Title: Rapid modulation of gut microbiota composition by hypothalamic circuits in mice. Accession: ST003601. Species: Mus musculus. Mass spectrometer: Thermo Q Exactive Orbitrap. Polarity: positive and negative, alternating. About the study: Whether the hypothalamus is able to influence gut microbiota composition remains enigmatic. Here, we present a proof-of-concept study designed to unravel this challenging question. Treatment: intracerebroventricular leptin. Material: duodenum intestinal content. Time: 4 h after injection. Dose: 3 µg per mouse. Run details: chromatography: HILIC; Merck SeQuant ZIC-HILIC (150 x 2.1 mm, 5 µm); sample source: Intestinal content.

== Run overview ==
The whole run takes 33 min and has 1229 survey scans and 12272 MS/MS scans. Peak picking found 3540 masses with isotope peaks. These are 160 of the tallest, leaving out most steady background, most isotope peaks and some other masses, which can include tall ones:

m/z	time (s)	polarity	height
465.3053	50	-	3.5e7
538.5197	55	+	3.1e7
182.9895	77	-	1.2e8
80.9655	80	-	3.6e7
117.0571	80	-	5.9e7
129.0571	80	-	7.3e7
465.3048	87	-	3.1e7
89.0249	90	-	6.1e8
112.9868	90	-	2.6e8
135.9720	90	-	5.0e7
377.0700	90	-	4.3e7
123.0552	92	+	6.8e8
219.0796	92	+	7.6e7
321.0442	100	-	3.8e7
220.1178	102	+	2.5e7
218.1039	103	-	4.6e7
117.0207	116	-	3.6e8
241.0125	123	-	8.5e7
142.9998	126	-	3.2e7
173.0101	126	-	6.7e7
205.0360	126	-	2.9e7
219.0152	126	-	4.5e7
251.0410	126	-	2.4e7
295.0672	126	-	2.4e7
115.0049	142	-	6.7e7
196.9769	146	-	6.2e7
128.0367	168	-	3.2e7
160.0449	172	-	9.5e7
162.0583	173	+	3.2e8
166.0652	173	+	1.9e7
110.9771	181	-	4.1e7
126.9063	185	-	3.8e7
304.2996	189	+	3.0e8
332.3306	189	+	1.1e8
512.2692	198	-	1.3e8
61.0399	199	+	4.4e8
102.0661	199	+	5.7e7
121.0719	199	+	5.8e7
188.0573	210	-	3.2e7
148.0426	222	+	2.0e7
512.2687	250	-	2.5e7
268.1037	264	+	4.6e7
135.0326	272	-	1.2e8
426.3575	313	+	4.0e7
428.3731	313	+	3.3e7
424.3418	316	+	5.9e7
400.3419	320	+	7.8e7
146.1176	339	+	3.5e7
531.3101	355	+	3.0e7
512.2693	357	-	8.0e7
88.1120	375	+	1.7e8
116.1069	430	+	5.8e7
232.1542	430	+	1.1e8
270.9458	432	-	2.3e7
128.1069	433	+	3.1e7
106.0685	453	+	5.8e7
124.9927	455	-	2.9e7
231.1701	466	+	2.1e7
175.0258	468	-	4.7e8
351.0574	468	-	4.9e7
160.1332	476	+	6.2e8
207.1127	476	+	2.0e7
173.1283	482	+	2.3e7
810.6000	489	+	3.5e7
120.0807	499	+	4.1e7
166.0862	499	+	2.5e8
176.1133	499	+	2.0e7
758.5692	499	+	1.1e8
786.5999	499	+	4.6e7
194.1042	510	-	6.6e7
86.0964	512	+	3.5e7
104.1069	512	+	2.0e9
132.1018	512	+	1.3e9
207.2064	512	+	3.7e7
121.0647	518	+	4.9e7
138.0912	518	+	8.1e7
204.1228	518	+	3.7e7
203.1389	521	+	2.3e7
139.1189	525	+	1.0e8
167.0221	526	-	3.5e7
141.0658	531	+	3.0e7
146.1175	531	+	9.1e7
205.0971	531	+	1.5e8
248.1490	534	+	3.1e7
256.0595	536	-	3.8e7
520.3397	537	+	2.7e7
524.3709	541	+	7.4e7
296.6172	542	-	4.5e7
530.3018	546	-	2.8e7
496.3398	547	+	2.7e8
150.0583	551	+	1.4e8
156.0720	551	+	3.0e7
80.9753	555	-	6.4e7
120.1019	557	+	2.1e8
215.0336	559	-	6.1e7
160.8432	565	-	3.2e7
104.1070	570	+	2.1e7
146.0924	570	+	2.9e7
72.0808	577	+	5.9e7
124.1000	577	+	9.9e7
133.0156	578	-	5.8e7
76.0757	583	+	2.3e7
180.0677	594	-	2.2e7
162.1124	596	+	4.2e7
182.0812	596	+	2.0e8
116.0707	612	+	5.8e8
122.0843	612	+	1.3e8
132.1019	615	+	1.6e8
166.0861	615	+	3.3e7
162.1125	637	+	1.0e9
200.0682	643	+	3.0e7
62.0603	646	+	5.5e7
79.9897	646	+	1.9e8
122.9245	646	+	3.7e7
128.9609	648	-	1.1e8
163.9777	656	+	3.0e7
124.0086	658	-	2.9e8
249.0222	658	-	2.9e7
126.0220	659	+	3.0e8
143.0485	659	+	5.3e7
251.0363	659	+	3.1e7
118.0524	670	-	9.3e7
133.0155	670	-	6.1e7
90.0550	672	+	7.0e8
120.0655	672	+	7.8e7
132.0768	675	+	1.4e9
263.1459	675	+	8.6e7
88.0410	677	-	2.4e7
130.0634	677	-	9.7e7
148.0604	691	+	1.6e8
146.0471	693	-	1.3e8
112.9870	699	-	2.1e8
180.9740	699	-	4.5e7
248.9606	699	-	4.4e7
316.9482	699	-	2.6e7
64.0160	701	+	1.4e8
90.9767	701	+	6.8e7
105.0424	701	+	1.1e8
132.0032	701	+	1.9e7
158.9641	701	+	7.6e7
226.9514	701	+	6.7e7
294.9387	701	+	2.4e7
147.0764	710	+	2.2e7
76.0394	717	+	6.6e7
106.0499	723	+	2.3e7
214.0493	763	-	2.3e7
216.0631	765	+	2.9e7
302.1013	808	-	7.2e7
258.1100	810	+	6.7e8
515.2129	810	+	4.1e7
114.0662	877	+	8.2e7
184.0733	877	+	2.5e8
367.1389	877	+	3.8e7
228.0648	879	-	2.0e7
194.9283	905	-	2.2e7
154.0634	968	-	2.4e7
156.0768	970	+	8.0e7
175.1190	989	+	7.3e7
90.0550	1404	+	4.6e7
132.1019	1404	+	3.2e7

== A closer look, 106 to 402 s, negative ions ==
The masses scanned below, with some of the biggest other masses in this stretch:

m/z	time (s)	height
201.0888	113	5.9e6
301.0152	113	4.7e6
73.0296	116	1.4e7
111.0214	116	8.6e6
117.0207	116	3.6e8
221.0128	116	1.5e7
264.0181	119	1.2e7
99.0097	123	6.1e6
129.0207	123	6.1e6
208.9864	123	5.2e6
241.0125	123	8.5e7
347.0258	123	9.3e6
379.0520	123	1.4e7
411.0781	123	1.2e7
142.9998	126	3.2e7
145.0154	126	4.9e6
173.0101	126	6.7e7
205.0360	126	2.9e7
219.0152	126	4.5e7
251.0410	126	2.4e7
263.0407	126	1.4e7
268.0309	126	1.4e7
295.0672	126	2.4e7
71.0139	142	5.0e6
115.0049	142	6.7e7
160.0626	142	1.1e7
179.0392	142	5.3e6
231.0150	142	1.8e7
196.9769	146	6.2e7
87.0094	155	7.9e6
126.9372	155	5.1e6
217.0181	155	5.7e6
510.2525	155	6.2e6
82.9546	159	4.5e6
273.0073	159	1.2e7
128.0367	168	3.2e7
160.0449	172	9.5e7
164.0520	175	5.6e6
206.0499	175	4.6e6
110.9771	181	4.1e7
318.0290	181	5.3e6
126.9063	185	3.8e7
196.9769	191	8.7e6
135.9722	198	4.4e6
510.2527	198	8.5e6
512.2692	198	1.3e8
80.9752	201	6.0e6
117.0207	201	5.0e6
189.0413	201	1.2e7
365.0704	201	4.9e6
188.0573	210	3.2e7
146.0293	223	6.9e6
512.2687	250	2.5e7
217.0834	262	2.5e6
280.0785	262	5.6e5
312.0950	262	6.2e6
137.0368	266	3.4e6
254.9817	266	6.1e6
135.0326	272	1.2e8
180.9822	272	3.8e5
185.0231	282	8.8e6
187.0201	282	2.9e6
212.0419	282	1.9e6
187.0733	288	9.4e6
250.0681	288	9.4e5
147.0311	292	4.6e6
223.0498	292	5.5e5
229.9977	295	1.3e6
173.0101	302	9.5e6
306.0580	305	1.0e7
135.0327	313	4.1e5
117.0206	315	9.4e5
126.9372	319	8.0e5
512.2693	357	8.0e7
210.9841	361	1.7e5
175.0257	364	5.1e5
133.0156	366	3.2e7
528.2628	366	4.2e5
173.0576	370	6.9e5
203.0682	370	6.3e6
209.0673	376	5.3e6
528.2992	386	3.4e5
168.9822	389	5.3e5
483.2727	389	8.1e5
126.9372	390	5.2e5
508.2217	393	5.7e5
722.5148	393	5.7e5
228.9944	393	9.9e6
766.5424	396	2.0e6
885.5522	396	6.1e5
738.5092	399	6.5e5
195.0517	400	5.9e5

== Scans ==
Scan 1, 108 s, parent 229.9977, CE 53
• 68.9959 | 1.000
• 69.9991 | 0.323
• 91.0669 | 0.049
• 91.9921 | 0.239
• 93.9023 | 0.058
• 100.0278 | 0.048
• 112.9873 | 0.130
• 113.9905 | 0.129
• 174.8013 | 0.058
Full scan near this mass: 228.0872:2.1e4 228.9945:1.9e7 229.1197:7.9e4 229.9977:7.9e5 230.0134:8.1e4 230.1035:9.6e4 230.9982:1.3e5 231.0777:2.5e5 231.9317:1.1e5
Tentative composition C4H3F6O4-. What was isolated is the M+1 isotope of that ion.

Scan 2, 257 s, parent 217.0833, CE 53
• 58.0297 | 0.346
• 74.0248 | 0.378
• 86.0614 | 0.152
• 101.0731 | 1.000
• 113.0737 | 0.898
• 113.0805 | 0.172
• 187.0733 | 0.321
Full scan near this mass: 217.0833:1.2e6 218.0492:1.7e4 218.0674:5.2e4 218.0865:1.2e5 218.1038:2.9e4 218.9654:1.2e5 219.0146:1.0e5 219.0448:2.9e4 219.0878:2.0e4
Losses from the precursor: CH2O to 187.0733. Fragments with one fitting formula: 86.0614 C4H8NO-, 74.0248 C2H4NO2-, 58.0297 C2H4NO-. Often a marker: 74.0248 (glycinate); isomers are possible.

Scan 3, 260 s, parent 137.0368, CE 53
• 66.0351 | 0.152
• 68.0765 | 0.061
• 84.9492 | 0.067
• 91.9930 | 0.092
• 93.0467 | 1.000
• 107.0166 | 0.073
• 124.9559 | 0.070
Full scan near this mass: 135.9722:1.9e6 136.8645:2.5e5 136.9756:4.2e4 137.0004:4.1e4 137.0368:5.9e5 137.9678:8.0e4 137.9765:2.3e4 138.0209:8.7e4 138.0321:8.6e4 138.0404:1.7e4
Losses from the precursor: CO2 to 93.0467. Fragments with one fitting formula: 66.0351 C4H4N-.

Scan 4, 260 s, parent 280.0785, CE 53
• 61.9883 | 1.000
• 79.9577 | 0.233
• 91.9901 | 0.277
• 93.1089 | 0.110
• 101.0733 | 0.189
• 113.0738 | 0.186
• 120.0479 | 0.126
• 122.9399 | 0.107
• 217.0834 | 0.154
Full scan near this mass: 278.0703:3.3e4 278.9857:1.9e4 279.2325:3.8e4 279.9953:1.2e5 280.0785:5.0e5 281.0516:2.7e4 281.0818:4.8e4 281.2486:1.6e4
Candidate ion formulas, none certain: C8H14N3O8- 0.59.

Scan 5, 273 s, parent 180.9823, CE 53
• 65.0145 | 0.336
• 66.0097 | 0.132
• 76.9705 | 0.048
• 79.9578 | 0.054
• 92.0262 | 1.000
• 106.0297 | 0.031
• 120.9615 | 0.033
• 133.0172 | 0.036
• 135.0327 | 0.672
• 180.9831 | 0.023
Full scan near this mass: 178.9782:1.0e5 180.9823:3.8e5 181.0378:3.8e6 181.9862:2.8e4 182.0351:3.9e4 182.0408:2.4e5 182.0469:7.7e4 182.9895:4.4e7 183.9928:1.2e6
Reads as inorganic or metal-containing ion. This scan alone may not settle the call. The spectrum may be mixed.

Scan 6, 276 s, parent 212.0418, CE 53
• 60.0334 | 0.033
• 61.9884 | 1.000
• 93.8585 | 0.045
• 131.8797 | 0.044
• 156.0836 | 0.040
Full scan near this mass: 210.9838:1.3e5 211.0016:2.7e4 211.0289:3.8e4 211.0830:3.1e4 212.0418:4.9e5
Candidate ion formulas, none certain: C6H14NO3S2- 0.40.

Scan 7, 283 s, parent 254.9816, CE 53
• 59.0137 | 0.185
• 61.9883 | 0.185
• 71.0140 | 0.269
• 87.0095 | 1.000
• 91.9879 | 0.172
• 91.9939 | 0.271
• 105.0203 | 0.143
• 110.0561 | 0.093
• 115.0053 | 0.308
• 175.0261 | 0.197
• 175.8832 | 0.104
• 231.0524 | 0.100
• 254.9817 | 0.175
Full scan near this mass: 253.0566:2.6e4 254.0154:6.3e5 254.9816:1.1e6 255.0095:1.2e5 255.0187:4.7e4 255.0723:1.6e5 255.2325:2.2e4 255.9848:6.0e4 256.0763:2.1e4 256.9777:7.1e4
Losses from the precursor: SO3 to 175.0261. Fragments with one fitting formula: 71.0140 C3H3O2-, 59.0137 C2H3O2-.

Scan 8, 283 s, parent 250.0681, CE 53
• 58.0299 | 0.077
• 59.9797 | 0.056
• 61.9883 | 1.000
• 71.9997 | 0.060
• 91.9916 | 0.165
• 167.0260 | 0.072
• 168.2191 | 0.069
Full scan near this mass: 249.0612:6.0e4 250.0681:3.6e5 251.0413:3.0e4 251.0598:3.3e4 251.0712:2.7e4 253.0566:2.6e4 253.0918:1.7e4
Fragments with one fitting formula: 58.0299 C2H4NO-. Candidate ion formulas, none certain: C7H12N3O7- 0.61.

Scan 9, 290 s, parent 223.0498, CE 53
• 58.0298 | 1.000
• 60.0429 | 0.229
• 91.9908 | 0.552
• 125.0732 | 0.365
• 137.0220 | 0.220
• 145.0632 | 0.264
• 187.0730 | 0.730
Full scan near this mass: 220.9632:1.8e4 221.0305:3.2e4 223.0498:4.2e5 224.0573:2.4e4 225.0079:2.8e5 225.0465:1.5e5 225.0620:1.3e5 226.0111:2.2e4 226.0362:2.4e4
Losses from the precursor: HCl to 187.0730, H3PO4 to 125.0732. Fragments with one fitting formula: 58.0298 C2H4NO-.

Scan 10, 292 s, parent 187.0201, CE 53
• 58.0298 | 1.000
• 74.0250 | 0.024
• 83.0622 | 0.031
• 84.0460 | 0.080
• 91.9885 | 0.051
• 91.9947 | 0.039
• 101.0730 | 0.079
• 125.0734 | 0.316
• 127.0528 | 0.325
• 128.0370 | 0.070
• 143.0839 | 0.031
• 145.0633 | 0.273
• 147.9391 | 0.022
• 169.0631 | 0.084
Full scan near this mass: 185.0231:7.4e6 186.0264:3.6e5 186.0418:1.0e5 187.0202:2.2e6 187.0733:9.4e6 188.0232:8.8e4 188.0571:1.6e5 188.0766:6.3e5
Fragments with one fitting formula: 84.0460 C4H6NO-, 58.0298 C2H4NO-. The spectrum may be mixed.

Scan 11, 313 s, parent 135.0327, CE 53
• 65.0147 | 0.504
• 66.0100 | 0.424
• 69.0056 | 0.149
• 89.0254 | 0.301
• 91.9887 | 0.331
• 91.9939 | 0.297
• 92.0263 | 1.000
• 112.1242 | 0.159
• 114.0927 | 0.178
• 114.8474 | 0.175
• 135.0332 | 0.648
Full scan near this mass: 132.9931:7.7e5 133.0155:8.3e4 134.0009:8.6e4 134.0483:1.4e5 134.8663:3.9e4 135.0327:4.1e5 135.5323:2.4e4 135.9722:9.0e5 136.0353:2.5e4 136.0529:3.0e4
Losses from the precursor: HNCO to 92.0263.

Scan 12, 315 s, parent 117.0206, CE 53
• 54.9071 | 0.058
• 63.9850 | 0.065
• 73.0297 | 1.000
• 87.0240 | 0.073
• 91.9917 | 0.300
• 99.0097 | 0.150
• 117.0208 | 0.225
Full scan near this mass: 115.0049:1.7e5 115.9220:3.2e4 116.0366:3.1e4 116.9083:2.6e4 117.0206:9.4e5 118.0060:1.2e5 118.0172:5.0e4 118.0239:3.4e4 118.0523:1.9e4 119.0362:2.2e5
Losses from the precursor: H2O to 99.0097, CO2 to 73.0297. Fragments with one fitting formula: 73.0297 C3H5O2-.

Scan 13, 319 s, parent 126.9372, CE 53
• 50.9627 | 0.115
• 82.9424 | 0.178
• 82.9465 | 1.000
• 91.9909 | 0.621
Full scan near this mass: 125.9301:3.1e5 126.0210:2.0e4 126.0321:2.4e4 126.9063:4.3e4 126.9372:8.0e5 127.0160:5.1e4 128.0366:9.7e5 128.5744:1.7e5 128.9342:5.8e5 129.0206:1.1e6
Reads as inorganic or metal-containing ion.

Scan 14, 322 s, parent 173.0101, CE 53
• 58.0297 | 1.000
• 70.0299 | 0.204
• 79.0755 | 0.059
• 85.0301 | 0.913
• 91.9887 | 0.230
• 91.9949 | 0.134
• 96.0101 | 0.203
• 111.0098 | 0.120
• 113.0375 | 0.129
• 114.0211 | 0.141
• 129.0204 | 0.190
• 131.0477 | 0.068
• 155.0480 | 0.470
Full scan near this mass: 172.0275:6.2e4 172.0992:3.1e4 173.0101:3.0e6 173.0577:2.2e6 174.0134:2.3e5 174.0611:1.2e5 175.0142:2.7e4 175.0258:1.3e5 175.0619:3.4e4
C6H5O6-; most likely C6H6O6 as [M-H]-. No structure assigned. Much of the strong signal is not assigned to this ion.

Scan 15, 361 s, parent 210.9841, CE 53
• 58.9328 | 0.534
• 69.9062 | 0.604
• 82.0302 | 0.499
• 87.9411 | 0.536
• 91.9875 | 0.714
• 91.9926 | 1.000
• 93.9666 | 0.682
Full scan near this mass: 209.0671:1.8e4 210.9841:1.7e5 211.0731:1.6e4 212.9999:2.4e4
Reads as inorganic or metal-containing ion.

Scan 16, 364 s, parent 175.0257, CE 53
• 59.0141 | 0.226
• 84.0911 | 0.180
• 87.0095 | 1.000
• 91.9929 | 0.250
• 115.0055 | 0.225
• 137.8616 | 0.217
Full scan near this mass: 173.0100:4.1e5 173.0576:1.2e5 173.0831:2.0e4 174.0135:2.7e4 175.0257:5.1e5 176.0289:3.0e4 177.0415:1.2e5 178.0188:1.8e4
Possibly a dimer of the ion at 87.0095. Losses from the precursor: C2H4O2 to 115.0055. Fragments with one fitting formula: 59.0141 C2H3O2-.

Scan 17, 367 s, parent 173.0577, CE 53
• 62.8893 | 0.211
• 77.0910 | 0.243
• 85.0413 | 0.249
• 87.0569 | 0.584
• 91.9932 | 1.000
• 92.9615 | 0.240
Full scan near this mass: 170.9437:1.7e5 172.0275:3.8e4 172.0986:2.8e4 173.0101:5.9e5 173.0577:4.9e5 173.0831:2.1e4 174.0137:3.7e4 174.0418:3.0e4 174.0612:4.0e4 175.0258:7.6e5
Losses from the precursor: C3H2O3 to 87.0569. Fragments with one fitting formula: 87.0569 C3H7N2O-. The spectrum may be mixed.

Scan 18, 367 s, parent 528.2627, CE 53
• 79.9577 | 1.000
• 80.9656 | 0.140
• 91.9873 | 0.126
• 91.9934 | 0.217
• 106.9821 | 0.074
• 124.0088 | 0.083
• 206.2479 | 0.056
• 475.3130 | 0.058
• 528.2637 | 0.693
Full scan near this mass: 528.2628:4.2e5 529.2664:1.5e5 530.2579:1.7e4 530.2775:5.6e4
Candidate ion formulas, none certain: C26H42NO8S- 0.10.

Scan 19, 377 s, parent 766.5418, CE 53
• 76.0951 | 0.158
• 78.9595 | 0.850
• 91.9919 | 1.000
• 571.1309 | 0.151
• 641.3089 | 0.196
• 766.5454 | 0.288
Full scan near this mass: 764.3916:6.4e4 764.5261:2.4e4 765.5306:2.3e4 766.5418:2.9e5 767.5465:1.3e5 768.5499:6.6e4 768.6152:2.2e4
Tentative composition C43H77NO8P-. This scan alone may not settle the call.

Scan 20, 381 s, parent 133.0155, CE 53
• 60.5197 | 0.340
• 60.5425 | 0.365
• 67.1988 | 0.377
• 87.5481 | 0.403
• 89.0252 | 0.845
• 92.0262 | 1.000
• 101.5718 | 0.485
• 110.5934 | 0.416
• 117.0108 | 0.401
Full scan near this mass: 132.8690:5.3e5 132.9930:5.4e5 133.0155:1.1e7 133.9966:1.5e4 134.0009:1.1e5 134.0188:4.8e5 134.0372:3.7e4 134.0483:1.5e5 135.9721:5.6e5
Tentative composition C5HN4O-. This scan alone may not settle the call. Much of the strong signal is not assigned to this ion.

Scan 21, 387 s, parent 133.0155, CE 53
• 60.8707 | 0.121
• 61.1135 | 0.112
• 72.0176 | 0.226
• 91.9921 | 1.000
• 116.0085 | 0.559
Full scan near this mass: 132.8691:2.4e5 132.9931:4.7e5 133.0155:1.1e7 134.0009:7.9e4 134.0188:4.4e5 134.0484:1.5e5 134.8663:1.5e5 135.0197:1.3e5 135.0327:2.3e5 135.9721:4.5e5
Tentative composition C5HN4O-. This scan alone may not settle the call. Much of the strong signal is not assigned to this ion.

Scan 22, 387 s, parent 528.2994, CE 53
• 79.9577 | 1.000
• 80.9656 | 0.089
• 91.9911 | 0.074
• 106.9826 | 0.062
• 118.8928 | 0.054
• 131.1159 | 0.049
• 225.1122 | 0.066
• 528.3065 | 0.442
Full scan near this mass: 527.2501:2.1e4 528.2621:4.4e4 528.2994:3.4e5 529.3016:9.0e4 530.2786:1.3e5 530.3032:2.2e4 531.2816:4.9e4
Candidate ion formulas, none certain: C27H46NO7S- 0.17.

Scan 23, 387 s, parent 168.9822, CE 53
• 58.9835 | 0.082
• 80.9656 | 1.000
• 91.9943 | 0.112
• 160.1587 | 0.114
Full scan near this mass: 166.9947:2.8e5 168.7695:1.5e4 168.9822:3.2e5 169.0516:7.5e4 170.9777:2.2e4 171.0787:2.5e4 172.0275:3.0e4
Reads as inorganic or metal-containing ion.

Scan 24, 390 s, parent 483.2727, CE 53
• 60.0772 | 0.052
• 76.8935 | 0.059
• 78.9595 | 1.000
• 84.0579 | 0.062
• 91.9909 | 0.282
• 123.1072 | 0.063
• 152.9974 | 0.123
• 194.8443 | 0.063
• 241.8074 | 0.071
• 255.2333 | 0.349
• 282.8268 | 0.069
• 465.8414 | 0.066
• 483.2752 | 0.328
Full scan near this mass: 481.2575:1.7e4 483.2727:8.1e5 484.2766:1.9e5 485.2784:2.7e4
A weak lead: LPG 16:0, C22H45O9P, [M-H]-.
Peak assignments:
  78.9595 = O3P-
  255.2333 = C16H31O2-
  483.2752 = C22H44O9P- precursor

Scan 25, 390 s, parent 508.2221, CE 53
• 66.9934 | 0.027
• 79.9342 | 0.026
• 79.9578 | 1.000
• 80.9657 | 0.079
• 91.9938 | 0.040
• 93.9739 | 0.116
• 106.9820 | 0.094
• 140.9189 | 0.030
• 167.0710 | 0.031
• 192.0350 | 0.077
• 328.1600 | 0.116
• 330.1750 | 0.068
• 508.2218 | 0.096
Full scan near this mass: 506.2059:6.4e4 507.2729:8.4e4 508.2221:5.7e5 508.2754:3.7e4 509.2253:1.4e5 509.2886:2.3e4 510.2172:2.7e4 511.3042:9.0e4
Losses from the precursor: C6H12O6 to 328.1600. Candidate ion formulas, none certain: C22H38NO10S- 0.44.

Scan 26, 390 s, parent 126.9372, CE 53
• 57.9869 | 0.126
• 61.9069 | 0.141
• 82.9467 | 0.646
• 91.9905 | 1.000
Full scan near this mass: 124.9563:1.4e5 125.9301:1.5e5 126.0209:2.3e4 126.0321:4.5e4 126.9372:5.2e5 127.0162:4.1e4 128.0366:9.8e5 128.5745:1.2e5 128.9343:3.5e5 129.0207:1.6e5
Reads as inorganic or metal-containing ion.

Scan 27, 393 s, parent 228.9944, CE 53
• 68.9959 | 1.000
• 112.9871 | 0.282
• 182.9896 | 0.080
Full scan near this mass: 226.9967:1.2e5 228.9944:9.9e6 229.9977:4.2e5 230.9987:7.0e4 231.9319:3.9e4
Tentative composition C4H3F6O4-.
Peak assignments:
  68.9959 = CF3- loss of C3H3F3O4
  182.9896 = C3HF6O2- loss of CH2O2

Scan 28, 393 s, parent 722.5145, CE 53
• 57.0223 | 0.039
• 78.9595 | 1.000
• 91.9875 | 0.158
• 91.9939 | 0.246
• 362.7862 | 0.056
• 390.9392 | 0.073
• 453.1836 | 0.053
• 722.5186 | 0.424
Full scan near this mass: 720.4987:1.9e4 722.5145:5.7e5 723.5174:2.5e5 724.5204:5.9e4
Candidate ion formulas, none certain: C41H73NO7P- 0.09.

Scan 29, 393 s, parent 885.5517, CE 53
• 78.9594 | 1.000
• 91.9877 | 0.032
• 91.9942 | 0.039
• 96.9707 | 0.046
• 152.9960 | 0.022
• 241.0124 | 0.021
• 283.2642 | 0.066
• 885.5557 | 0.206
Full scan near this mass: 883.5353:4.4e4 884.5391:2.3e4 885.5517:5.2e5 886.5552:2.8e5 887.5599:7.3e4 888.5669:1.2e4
Probably PI 38:4, C47H83O13P, as [M-H]-.
Peak assignments:
  78.9594 = O3P-
  96.9707 = H2O4P-
  283.2642 = C18H35O2-
  885.5557 = C47H82O13P- precursor

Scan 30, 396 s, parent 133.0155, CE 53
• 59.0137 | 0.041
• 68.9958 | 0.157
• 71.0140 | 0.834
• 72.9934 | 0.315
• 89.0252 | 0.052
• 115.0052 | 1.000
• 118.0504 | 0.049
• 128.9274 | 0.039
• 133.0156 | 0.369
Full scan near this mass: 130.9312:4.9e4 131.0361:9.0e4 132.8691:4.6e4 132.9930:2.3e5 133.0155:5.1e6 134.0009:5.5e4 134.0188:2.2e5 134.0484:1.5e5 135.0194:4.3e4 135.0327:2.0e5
Tentative composition C5HN4O-. This scan alone may not settle the call.

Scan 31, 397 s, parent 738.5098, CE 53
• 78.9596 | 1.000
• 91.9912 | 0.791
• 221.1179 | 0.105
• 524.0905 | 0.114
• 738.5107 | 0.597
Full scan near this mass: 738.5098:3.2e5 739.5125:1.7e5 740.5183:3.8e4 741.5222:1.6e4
Tentative composition C41H73NO8P-. This scan alone may not settle the call.
Peak assignments:
  78.9596 = O3P-
  221.1179 = C13H17O3-
  738.5107 = C41H73NO8P- precursor

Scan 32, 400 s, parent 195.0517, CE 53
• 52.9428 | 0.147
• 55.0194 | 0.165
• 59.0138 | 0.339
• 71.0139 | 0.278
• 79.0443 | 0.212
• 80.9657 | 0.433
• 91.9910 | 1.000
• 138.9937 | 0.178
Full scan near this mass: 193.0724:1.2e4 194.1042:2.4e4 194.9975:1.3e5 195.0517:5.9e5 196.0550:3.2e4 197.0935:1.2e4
Tentative composition C6H11O7-.
Peak assignments:
  55.0194 = C3H3O- loss of C3H8O6
  59.0138 = C2H3O2- loss of C4H8O5
  71.0139 = C3H3O2- loss of C3H8O5

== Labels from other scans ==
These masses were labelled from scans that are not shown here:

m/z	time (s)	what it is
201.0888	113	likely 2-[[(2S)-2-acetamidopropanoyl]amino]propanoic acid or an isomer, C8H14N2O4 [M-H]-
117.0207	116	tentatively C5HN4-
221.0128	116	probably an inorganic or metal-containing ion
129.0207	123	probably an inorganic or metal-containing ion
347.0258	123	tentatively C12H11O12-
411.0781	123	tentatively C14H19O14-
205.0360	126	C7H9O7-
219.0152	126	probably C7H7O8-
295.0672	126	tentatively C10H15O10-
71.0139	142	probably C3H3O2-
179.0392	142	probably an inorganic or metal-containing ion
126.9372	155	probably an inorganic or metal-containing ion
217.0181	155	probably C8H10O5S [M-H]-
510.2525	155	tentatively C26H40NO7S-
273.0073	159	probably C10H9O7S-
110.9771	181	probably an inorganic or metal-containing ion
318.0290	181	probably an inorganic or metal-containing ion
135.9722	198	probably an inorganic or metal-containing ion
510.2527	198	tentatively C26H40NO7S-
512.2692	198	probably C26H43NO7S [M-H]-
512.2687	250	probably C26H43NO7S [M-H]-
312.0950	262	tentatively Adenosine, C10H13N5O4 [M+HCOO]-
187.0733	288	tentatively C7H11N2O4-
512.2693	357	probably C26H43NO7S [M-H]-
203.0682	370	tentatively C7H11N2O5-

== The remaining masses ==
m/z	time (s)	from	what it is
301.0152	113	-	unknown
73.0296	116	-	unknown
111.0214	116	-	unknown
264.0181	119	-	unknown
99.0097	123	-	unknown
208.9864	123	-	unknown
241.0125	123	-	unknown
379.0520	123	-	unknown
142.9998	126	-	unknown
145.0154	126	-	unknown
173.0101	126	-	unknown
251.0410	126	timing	probably [M+HCOO]- of the molecule that gives 205.0360 (C7H10O7)
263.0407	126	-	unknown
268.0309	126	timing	probably [M+NO3]- of the molecule that gives 205.0360 (C7H10O7)
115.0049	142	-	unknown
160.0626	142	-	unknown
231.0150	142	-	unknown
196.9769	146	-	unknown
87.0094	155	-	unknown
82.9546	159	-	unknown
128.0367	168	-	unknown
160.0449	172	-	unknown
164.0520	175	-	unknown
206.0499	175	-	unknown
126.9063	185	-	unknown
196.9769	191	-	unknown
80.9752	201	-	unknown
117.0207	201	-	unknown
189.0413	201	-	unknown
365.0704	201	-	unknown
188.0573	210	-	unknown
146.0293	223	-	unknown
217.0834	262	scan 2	unknown
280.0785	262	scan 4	unknown
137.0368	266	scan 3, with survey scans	probably an isotope peak of 135.0326
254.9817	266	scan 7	unknown
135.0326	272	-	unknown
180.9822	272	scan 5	probably an inorganic or metal-containing ion
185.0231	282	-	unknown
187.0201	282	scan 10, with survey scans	probably an isotope peak of 185.0231
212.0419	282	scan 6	unknown
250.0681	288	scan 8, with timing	probably [M+NO3]- of the molecule that gives 187.0733 (tentatively C7H12N2O4)
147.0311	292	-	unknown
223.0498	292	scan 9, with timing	probably [M+Cl]- of the molecule that gives 187.0733 (tentatively C7H12N2O4)
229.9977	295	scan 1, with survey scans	probably an isotope peak of 226.9970
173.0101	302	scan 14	probably C6H6O6 [M-H]- (the spectrum may be mixed)
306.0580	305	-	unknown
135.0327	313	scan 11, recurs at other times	unknown (perhaps background, or a peak's tail)
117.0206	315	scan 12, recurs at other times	unknown (perhaps background, or a peak's tail)
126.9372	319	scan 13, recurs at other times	probably an inorganic or metal-containing ion (perhaps background, or a peak's tail)
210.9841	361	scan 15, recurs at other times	probably an inorganic or metal-containing ion (perhaps background, or a peak's tail)
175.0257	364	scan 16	unknown
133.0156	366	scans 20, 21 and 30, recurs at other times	tentatively C5HN4O- (the spectrum may be mixed) (perhaps background, or a peak's tail)
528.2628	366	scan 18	unknown
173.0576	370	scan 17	unknown
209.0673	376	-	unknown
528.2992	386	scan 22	unknown
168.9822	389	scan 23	probably an inorganic or metal-containing ion
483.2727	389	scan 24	tentatively LPG 16:0, C22H45O9P [M-H]-
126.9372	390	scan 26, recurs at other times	probably an inorganic or metal-containing ion (perhaps background, or a peak's tail)
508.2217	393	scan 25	unknown
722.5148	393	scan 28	unknown
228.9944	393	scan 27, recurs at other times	tentatively C4H3F6O4- (perhaps background, or a peak's tail)
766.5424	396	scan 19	tentatively C43H77NO8P-
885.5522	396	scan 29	likely PI 38:4, C47H83O13P [M-H]-
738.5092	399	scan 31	tentatively C41H73NO8P-
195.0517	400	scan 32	tentatively C6H11O7-

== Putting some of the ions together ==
- At 126 s, 3 masses probably come from one molecule, C7H10O7: 205.0360 [M-H]-, 251.0410 [M+HCOO]- and 268.0309 [M+NO3]-.
- At 288 s, 3 masses probably come from one molecule, C7H12N2O4: 187.0733 [M-H]-, 223.0498 [M+Cl]- and 250.0681 [M+NO3]-.